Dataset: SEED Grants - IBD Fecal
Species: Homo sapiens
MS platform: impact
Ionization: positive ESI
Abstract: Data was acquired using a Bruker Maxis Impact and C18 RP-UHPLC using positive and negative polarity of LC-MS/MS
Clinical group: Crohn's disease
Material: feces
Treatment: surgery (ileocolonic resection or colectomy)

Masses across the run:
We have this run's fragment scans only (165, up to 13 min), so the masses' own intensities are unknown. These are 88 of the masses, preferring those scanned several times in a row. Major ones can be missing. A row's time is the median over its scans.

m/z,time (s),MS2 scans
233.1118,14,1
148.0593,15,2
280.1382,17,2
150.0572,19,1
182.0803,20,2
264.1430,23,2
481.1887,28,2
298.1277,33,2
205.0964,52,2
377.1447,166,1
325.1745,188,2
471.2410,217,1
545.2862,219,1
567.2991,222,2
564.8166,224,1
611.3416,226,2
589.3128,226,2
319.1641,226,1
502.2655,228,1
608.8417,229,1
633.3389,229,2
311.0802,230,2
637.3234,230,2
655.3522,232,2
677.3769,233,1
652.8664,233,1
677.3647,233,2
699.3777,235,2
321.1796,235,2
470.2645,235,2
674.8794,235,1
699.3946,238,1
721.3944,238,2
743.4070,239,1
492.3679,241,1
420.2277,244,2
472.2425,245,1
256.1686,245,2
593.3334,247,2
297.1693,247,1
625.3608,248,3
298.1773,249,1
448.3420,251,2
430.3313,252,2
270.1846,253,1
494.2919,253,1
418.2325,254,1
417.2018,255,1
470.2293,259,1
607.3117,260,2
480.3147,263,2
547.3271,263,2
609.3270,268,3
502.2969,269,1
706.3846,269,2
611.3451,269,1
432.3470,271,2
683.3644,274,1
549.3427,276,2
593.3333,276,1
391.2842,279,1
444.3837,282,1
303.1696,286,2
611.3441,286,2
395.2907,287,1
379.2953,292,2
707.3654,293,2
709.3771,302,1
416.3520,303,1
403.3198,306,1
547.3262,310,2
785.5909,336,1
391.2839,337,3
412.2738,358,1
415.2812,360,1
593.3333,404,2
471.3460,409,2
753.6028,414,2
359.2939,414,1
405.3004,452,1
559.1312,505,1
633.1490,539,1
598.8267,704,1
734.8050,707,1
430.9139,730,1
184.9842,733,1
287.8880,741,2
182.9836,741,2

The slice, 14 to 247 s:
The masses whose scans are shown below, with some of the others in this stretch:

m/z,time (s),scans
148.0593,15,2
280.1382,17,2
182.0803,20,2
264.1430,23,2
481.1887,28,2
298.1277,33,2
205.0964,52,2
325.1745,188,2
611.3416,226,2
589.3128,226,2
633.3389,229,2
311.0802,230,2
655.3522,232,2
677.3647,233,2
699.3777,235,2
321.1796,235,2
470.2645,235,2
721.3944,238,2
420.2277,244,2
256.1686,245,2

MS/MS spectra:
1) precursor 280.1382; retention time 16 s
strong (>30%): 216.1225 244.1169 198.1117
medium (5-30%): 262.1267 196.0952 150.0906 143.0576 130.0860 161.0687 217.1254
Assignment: Ion C11H22NO7+, likely [M+H]+ of C11H21NO7; structure open. Estimated probability 0.97.
Peaks: 130.0860 = C6H12NO2+ | 150.0906 = C9H12NO+ | 196.0952 = C10H14NO3+ | 198.1117 = C10H16NO3+ | 244.1169 = C11H18NO5+ | 262.1267 = C11H20NO6+
Ranked candidates for C11H21NO7 [M+H]+: CC(C)C(NCC(=O)C(O)C(O)C(O)CO)C(=O)O 0.22 | N-(1-Deoxy-1-fructosyl)valine, CC(C)C(NCC1(O)OC(CO)C(O)C1O)C(=O)O 0.20 | N-(1-deoxy-fructopyranos-1-yl)-valine betaine, CC(C)C(NCC1(O)OCC(O)C(O)C1O)C(=O)O 0.19 | CC(C)C(NC(C=O)C(O)C(O)C(O)CO)C(=O)O 0.08 | not listed 0.31

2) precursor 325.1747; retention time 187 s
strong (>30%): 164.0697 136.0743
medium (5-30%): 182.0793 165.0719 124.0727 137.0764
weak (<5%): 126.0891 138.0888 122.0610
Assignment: Best ion formula, uncertain: C16H25N2O5+. This spectrum alone may not be enough to confirm it. Estimated probability 0.56.
Peaks: 136.0743 = C8H10NO+ | 164.0697 = C9H10NO2+ | 182.0793 = C9H12NO3+

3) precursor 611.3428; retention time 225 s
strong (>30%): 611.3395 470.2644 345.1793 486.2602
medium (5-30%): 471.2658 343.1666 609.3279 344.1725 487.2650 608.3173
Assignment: Best ion formula, uncertain: C33H47N4O7+. This spectrum alone may not be enough to confirm it. Estimated probability 0.78.
Peaks: 343.1666 = C24H23O2+ | 344.1725 = C22H22N3O+ | 345.1793 = C19H25N2O4+ | 470.2644 = C31H36NO3+ | 486.2602 = C31H36NO4+ | 611.3395 = C33H47N4O7+ (precursor)

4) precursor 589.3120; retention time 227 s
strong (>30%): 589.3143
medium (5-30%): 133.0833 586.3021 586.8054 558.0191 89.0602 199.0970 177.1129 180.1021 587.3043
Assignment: Not annotated.

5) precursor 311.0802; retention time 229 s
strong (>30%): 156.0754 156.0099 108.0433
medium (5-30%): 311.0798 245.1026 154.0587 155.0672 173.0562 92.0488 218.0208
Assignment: Likely Sulfadimethoxine, COc1cc(NS(=O)(=O)c2ccc(N)cc2)nc(OC)n1 (C12H14N4O4S, [M+H]+). Estimated probability 0.79. Likely class: Benzene and substituted derivatives.
Peaks: 92.0488 = C6H6N+ (*c1ccc(N)cc1) | 108.0433 = C6H6NO+ | 156.0099 = C6H6NO2S+ (*S(=O)(=O)c1ccc(N)cc1) | 156.0754 = C6H10N3O2+ (*Nc1cc(OC)nc(OC)n1) | 218.0208 = C6H8N3O4S+ (*S(=O)(=O)Nc1cc(OC)nc(OC)n1) | 311.0798 = C12H15N4O4S+ (precursor)
Ranked candidates for C12H14N4O4S [M+H]+: Sulfadimethoxine, COc1cc(NS(=O)(=O)c2ccc(N)cc2)nc(OC)n1 0.79 | sulphamoprine, COc1cc(OC)nc(NS(=O)(=O)c2ccc(N)cc2)n1 0.09 | Sulfadoxine, COc1ncnc(NS(=O)(=O)c2ccc(N)cc2)c1OC 0.05 | not listed 0.07

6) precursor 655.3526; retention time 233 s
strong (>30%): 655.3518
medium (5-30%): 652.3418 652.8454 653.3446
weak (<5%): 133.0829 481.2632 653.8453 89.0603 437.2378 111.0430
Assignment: By mass alone: 111.0430 C6H7O2+.

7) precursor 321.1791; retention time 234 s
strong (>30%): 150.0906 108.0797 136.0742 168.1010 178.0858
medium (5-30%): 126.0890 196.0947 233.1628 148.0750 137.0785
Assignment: Ion C17H25N2O4+, likely [M+H]+ of C17H24N2O4; structure open. Estimated probability 0.90.
Peaks: 108.0797 = C7H10N+ | 136.0742 = C8H10NO+ | 148.0750 = C9H10NO+ | 150.0906 = C9H12NO+ | 168.1010 = C9H14NO2+ | 178.0858 = C10H12NO2+ | 196.0947 = C10H14NO3+ | 233.1628 = C14H21N2O+

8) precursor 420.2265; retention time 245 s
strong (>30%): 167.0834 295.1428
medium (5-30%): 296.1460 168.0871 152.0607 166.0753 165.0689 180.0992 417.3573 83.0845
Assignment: Best ion formula, uncertain: C25H30N3O3+. A better scan would help confirm this. Estimated probability 0.69.
Peaks: 83.0845 = C6H11+ | 152.0607 = C12H8+• | 165.0689 = C13H9+ | 167.0834 = C13H11+ | 295.1428 = C18H19N2O2+

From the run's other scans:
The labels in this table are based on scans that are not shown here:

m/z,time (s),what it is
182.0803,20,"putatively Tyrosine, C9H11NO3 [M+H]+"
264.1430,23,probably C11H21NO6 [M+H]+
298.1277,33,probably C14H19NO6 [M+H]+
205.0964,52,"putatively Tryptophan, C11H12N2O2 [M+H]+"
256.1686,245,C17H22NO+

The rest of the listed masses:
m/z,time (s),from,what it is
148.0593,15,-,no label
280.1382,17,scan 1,probably C11H21NO7 [M+H]+
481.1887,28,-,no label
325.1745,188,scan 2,tentatively C16H25N2O5+
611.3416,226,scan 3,tentatively C33H47N4O7+
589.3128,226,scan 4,no label
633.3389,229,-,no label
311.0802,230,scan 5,"likely Sulfadimethoxine, C12H14N4O4S [M+H]+, often an added standard"
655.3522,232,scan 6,no label
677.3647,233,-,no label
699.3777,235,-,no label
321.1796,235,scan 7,probably C17H24N2O4 [M+H]+
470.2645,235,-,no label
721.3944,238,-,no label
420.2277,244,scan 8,tentatively C25H30N3O3+